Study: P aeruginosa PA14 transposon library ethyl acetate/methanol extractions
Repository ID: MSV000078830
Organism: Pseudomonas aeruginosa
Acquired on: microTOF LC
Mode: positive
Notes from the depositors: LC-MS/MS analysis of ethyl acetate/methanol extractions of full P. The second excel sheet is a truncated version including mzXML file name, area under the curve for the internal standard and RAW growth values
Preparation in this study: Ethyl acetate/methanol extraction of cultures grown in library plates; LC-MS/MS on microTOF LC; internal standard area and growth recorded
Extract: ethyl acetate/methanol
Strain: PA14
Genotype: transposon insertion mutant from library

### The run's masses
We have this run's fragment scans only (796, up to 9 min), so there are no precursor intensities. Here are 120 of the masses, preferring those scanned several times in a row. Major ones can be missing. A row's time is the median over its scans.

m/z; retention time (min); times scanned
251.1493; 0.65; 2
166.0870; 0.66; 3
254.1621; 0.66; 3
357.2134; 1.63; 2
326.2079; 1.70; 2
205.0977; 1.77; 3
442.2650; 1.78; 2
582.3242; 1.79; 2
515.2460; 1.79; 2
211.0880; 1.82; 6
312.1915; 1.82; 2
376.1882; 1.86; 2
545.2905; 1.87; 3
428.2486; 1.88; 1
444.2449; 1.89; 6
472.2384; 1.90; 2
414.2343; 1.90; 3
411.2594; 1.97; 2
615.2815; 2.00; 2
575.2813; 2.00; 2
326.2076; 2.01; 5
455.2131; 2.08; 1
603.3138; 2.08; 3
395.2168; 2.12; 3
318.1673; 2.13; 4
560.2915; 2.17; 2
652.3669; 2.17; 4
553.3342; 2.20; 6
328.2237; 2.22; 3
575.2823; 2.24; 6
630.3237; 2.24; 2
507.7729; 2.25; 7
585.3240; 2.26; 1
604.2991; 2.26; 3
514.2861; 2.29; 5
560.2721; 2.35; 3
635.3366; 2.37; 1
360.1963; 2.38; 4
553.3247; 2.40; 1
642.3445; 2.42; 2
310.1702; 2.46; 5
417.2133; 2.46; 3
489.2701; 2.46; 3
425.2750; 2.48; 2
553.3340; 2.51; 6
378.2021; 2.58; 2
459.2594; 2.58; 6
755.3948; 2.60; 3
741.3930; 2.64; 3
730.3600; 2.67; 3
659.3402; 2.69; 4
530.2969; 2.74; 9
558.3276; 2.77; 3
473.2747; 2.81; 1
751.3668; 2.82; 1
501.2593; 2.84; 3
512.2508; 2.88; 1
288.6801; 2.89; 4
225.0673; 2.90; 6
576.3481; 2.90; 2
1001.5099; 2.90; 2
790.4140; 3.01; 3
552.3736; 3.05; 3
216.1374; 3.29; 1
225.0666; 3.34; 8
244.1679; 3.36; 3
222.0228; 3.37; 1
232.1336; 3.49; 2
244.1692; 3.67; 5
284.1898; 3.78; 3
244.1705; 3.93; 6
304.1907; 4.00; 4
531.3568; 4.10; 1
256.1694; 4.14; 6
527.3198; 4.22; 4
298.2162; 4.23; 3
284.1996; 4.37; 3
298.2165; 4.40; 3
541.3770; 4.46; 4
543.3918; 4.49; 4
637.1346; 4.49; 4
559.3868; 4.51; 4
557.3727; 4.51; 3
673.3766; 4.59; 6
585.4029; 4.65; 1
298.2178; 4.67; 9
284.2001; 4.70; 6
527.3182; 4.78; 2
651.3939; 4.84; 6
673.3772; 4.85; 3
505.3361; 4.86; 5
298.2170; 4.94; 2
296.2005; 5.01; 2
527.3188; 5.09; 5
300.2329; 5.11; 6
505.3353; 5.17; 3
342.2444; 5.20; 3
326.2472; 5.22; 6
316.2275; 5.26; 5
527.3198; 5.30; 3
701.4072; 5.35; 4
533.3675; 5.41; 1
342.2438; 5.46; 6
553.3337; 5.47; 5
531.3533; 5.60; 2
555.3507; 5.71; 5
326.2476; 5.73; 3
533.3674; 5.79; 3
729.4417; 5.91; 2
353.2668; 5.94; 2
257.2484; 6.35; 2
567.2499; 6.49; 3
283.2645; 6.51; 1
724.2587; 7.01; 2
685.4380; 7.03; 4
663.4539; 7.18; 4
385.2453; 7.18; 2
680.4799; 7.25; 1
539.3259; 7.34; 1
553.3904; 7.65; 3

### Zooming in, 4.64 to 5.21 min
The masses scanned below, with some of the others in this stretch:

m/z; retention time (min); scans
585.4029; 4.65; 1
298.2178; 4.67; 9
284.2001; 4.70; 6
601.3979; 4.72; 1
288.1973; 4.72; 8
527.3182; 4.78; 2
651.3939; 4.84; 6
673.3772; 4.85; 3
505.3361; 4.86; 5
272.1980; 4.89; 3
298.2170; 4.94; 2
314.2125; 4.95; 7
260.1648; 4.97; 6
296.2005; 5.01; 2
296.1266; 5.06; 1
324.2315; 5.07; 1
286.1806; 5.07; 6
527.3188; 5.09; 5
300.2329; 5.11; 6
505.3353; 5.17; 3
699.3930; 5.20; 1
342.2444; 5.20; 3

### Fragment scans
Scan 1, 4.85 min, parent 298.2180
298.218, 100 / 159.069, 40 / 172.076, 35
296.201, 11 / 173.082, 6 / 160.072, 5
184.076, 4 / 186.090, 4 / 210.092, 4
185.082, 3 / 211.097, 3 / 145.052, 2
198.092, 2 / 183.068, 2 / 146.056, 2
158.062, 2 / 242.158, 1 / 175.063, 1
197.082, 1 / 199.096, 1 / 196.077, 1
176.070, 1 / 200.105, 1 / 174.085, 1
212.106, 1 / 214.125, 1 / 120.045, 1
Tentatively CCCCCCCCC=CCc1cc(=O)c2ccccc2[nH]1 or a related isomer (C20H27NO, [M+H]+). Likely class: Quinolines and derivatives.
Peak assignments:
  m/z 298.218 precursor
  m/z 198.092 C13H12NO+
  m/z 184.076 C12H10NO+
  m/z 172.076 C11H10NO+
  m/z 158.062 C10H8NO+

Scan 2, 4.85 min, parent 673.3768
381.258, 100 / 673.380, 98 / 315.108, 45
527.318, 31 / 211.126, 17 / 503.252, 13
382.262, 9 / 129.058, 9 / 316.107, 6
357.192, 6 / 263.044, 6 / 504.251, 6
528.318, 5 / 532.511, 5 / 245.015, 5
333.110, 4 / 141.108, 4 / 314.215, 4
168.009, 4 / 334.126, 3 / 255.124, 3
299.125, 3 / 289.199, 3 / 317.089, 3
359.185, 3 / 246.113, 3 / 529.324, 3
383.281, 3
Tentatively Rha-Rha-C10-C10, CCCCCCCC(CC(=O)O)OC(=O)CC(CCCCCCC)OC1OC(C)C(O)C(O)C1OC1OC(C)C(O)C(O)C1O or a related isomer (C32H58O13, [M+Na]+). Likely class: Fatty Acyls.
Peak assignments:
  m/z 673.380 precursor
  m/z 527.318 C26H48NaO9+
  m/z 381.258 C20H38NaO5+

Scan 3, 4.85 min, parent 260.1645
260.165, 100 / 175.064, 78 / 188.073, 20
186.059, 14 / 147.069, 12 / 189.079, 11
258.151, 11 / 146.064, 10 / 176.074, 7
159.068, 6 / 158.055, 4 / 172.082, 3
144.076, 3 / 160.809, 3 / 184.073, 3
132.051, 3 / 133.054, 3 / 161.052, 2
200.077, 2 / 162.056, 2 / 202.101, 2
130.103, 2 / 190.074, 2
C16H22NO2+; most likely C16H21NO2 as [M+H]+. No structure assigned.
Candidates for C16H21NO2 [M+H]+, with the chance of each:
  0.38 2-heptyl-3-hydroxy-4(1H)-Quinolone, CCCCCCCc1nc2ccccc2c(O)c1O
  0.62 something else
Peak assignments:
  m/z 260.165 precursor
  m/z 188.073 C11H10NO2+ (loss of C5H12)

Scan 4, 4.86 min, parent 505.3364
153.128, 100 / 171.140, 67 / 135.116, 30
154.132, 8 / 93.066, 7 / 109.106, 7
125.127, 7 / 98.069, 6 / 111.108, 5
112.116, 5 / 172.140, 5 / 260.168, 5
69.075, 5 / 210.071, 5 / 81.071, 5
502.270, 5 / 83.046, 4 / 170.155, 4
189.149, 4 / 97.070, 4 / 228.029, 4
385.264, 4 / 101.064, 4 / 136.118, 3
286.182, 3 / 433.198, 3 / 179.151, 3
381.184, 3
Tentatively Rha-C10-C10, CCCCCCCC(CC(=O)O)OC(=O)CC(CCCCCCC)OC1OC(C)C(O)C(O)C1O or a related isomer (C26H48O9, [M+H]+). This scan alone may not settle the call.
Peak assignments:
  m/z 189.149 C10H21O3+
  m/z 171.140 C10H19O2+
  m/z 153.128 C10H17O+
  m/z 135.116 C10H15+
  m/z 81.071 C6H9+

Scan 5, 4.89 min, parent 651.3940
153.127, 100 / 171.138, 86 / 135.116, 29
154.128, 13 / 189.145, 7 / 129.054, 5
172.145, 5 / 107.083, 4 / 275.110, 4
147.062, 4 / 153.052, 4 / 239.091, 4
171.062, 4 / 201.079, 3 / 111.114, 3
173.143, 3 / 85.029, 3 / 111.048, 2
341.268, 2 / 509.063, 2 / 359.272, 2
Comes out with scan 2, and the two masses fit one molecule, C32H58O13, as [M+Na]+ there and [M+H]+ here. Tentatively Rha-Rha-C10-C10, CCCCCCCC(CC(=O)O)OC(=O)CC(CCCCCCC)OC1OC(C)C(O)C(O)C1OC1OC(C)C(O)C(O)C1O or a related isomer (C32H58O13, [M+H]+). Likely class: Fatty Acyls.
Peak assignments:
  m/z 275.110 C19H15O2+
  m/z 171.138 C10H19O2+
  m/z 153.127 C10H17O+
  m/z 135.116 C10H15+
  m/z 129.054 C6H9O3+

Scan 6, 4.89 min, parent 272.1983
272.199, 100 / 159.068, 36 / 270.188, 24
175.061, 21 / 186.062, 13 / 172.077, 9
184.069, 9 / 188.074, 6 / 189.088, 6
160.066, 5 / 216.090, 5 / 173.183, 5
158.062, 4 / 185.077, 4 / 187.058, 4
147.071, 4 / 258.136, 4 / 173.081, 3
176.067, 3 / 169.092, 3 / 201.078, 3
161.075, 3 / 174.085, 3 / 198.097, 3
Reads as magnesium adduct ion (MgC13H27N3Na+). This scan alone may not settle the call.

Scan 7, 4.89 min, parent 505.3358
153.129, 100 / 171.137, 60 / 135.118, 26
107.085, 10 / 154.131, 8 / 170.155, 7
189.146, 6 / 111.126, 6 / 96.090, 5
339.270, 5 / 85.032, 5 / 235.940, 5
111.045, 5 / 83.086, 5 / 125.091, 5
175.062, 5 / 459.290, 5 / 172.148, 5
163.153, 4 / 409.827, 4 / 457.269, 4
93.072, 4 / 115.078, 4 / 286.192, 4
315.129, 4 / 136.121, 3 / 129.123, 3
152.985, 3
Tentatively Rha-C10-C10, CCCCCCCC(CC(=O)O)OC(=O)CC(CCCCCCC)OC1OC(C)C(O)C(O)C1O or a related isomer (C26H48O9, [M+H]+). Likely class: Fatty Acyls.
Peak assignments:
  m/z 339.270 C24H35O+
  m/z 175.062 C7H11O5+
  m/z 171.137 C10H19O2+
  m/z 153.129 C10H17O+
  m/z 135.118 C10H15+
  m/z 111.045 C6H7O2+
  m/z 107.085 C8H11+
  m/z 83.086 C6H11+

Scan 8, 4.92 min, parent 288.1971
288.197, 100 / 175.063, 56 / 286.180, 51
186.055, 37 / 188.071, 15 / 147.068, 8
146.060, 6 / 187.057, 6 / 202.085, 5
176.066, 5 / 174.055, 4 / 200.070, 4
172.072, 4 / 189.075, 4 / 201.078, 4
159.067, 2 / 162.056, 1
The ion is C18H26NO2+.

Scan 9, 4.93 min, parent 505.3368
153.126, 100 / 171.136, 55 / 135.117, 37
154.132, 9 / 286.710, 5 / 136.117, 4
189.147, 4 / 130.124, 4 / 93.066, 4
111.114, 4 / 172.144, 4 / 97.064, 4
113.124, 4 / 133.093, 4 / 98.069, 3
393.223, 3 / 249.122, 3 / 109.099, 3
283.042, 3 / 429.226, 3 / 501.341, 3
[M+H]+ of C26H48O9; probably Rha-C10-C10, CCCCCCCC(CC(=O)O)OC(=O)CC(CCCCCCC)OC1OC(C)C(O)C(O)C1O or a near isomer. Likely class: Fatty Acyls.
Peak assignments:
  m/z 189.147 C10H21O3+
  m/z 153.126 C10H17O+
  m/z 135.117 C10H15+

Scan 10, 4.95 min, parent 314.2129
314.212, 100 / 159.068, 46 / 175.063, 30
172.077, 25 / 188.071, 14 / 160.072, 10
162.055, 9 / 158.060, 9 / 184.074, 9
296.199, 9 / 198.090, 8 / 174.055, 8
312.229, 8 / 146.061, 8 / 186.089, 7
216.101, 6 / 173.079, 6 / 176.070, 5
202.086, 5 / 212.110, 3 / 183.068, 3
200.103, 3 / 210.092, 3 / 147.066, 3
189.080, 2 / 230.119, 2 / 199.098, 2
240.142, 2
C20H28NO2+; most likely C20H27NO2 as [M+H]+. No structure assigned.
Peak assignments:
  m/z 314.212 precursor
  m/z 296.199 C20H26NO+ (loss of H2O)
  m/z 230.119 C14H16NO2+ (loss of C6H12)
  m/z 216.101 C13H14NO2+ (loss of C7H14)
  m/z 212.110 C14H14NO+
  m/z 202.086 C12H12NO2+
  m/z 198.090 C13H12NO+
  m/z 188.071 C11H10NO2+
  m/z 176.070 C10H10NO2+
  m/z 174.055 C10H8NO2+
  m/z 172.077 C11H10NO+
  m/z 162.055 C9H8NO2+
  m/z 158.060 C10H8NO+
  m/z 146.061 C9H8NO+

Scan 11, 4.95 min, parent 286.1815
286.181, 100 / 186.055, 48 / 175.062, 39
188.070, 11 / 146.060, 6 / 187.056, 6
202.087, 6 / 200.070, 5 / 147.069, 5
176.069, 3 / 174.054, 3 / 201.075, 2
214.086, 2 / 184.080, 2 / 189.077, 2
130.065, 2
Reads as calcium adduct ion (CaC15H29NNa+).

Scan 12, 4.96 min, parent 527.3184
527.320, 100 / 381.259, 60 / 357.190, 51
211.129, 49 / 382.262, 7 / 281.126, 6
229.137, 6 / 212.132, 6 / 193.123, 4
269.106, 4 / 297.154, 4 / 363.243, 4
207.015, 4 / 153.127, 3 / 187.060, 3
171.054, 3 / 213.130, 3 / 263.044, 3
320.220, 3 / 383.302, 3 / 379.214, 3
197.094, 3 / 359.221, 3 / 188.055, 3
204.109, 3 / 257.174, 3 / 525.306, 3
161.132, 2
[M+Na]+ of C26H48O9; probably Rha-C10-C10, CCCCCCCC(CC(=O)O)OC(=O)CC(CCCCCCC)OC1OC(C)C(O)C(O)C1O or a near isomer. Likely class: Fatty Acyls.
Peak assignments:
  m/z 527.320 precursor
  m/z 381.259 C20H38NaO5+
  m/z 379.214 C19H32NaO6+
  m/z 363.243 C18H35O7+
  m/z 297.154 C12H25O8+
  m/z 281.126 C11H21O8+
  m/z 269.106 C13H17O6+
  m/z 213.130 C15H17O+
  m/z 211.129 C10H20NaO3+
  m/z 207.015 C6H7O8+
  m/z 193.123 C12H17O2+

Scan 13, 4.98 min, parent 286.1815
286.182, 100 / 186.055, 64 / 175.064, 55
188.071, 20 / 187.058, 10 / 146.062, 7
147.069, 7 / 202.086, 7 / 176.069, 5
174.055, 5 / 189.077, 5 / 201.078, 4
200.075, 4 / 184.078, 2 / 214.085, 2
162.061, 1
Reads as calcium adduct ion (CaC15H29NNa+).

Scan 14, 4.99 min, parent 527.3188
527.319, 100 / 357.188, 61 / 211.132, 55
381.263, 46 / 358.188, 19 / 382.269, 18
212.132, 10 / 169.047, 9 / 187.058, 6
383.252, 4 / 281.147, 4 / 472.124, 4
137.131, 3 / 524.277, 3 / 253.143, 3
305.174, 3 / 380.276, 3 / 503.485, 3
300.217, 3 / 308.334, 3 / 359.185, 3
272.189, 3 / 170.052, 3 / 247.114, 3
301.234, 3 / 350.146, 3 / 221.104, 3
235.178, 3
[M+Na]+ of C26H48O9; probably Rha-C10-C10, CCCCCCCC(CC(=O)O)OC(=O)CC(CCCCCCC)OC1OC(C)C(O)C(O)C1O or a near isomer. Likely class: Fatty Acyls.
Peak assignments:
  m/z 527.319 precursor
  m/z 381.263 C20H38NaO5+
  m/z 305.174 C16H26NaO4+
  m/z 221.104 C9H17O6+
  m/z 187.058 C6H12NaO5+
  m/z 169.047 C6H10NaO4+

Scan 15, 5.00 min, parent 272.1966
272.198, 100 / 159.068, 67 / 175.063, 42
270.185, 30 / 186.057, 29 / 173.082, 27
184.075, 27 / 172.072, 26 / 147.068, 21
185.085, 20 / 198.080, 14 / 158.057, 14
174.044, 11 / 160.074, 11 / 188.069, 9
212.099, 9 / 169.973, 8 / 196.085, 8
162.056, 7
Reads as magnesium adduct ion (MgC13H27N3Na+).

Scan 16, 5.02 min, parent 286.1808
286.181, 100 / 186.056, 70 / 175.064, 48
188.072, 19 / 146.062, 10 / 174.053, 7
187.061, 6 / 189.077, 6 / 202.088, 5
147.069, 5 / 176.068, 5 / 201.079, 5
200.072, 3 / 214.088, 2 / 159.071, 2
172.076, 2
Reads as calcium adduct ion (CaC15H29NNa+).

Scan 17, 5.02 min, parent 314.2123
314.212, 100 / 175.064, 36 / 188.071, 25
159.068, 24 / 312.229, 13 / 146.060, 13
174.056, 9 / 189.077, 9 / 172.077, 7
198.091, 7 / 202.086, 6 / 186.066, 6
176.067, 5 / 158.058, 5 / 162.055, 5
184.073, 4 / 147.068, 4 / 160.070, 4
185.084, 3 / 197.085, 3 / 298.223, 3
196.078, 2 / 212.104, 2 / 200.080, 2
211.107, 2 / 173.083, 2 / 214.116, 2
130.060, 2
Best ion formula, uncertain: C20H28NO2+.
Candidates for C20H27NO2 [M+H]+, with the chance of each:
  0.07 1-hydroxy-2-[(Z)-undec-4-enyl]quinolin-4-one, CCCCCCC=CCCCc1cc(=O)c2ccccc2n1O
  0.05 1-methoxy-3-methyl-2-[(E)-non-2-enyl]quinolin-4-one, CCCCCCC=CCc1c(C)c(=O)c2ccccc2n1OC
  0.88 something else
Peak assignments:
  m/z 314.212 precursor
  m/z 202.086 C12H12NO2+
  m/z 198.091 C13H12NO+
  m/z 188.071 C11H10NO2+
  m/z 174.056 C10H8NO2+
  m/z 172.077 C11H10NO+
  m/z 162.055 C9H8NO2+
  m/z 146.060 C9H8NO+

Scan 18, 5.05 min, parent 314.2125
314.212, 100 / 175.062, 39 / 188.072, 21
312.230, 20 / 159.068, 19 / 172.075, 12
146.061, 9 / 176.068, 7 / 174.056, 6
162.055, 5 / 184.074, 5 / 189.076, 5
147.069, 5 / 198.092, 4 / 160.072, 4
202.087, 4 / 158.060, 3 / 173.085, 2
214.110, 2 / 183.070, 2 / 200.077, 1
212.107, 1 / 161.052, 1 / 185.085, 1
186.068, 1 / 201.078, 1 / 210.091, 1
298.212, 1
C20H28NO2+; most likely C20H27NO2 as [M+H]+. No structure assigned.
Candidates for C20H27NO2 [M+H]+, with the chance of each:
  0.07 1-hydroxy-2-[(Z)-undec-4-enyl]quinolin-4-one, CCCCCCC=CCCCc1cc(=O)c2ccccc2n1O
  0.05 1-methoxy-3-methyl-2-[(E)-non-2-enyl]quinolin-4-one, CCCCCCC=CCc1c(C)c(=O)c2ccccc2n1OC
  0.88 something else
Peak assignments:
  m/z 314.212 precursor
  m/z 202.087 C12H12NO2+
  m/z 198.092 C13H12NO+
  m/z 188.072 C11H10NO2+
  m/z 174.056 C10H8NO2+
  m/z 172.075 C11H10NO+
  m/z 162.055 C9H8NO2+
  m/z 158.060 C10H8NO+
  m/z 146.061 C9H8NO+

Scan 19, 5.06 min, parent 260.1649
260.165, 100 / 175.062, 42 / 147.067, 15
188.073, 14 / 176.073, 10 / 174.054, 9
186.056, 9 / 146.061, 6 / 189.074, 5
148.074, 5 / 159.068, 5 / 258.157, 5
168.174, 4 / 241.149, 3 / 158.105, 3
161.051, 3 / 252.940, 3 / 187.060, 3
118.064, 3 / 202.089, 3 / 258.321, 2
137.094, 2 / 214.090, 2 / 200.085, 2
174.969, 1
C16H22NO2+; most likely C16H21NO2 as [M+H]+. No structure assigned.
Candidates for C16H21NO2 [M+H]+, with the chance of each:
  0.37 2-heptyl-3-hydroxy-4(1H)-Quinolone, CCCCCCCc1nc2ccccc2c(O)c1O
  0.63 something else
Peak assignments:
  m/z 202.089 C12H12NO2+ (loss of C4H10)
  m/z 188.073 C11H10NO2+ (loss of C5H12)
  m/z 176.073 C10H10NO2+ (loss of C6H12)
  m/z 174.054 C10H8NO2+ (loss of C6H14)
  m/z 148.074 C9H10NO+
  m/z 146.061 C9H8NO+
  m/z 118.064 C8H8N+

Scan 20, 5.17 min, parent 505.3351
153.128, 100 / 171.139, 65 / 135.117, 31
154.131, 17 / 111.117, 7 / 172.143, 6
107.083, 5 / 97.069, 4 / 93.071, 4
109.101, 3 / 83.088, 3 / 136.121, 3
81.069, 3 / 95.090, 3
This mass peaks at the same time as that of scan 12, and the two masses fit one molecule, C26H48O9, as [M+Na]+ there and [M+H]+ here. [M+H]+ of C26H48O9; probably Rha-C10-C10, CCCCCCCC(CC(=O)O)OC(=O)CC(CCCCCCC)OC1OC(C)C(O)C(O)C1O or a near isomer. Likely class: Fatty Acyls.
Peak assignments:
  m/z 171.139 C10H19O2+
  m/z 153.128 C10H17O+
  m/z 135.117 C10H15+
  m/z 111.117 C8H15+

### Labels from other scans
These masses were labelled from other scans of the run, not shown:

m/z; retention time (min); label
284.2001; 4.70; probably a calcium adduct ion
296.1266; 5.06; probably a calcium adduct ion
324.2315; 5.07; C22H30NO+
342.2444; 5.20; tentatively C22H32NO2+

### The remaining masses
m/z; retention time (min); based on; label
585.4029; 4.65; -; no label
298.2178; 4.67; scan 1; tentatively CCCCCCCCC=CCc1cc(=O)c2ccccc2[nH]1 or an isomer, C20H27NO [M+H]+
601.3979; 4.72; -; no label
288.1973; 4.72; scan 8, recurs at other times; probably C18H26NO2+ (perhaps background, or a peak's tail)
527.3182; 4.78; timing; probably [M+Na]+ of the molecule that gives 505.3361 (likely Rha-C10-C10 or an isomer)
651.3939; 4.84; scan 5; tentatively Rha-Rha-C10-C10 or an isomer, C32H58O13 [M+H]+
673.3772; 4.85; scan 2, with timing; probably [M+Na]+ of the molecule that gives 651.3939 (tentatively Rha-Rha-C10-C10 or an isomer)
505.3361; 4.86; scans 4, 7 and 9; likely Rha-C10-C10 or an isomer, C26H48O9 [M+H]+
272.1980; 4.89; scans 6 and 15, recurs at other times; probably a magnesium adduct ion (perhaps background, or a peak's tail)
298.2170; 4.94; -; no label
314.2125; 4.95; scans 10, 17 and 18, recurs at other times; probably C20H27NO2 [M+H]+ (perhaps background, or a peak's tail)
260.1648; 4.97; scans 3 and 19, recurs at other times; probably C16H21NO2 [M+H]+ (perhaps background, or a peak's tail)
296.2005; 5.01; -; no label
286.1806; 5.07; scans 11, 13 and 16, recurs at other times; probably a calcium adduct ion (perhaps background, or a peak's tail)
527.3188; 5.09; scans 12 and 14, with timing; probably [M+Na]+ of the molecule that gives 505.3353 (likely Rha-C10-C10 or an isomer)
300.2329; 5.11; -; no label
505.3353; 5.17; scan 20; likely Rha-C10-C10 or an isomer, C26H48O9 [M+H]+
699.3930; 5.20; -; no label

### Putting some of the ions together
- At 4.84 min, 2 masses probably come from one molecule, tentatively Rha-Rha-C10-C10 or an isomer (C32H58O13): 651.3939 [M+H]+ and 673.3772 [M+Na]+.
- At 4.86 min, 2 masses probably come from one molecule, likely Rha-C10-C10 or an isomer (C26H48O9): 505.3361 [M+H]+ and 527.3182 [M+Na]+.
- At 5.17 min, 2 masses probably come from one molecule, likely Rha-C10-C10 or an isomer (C26H48O9): 505.3353 [M+H]+ and 527.3188 [M+Na]+.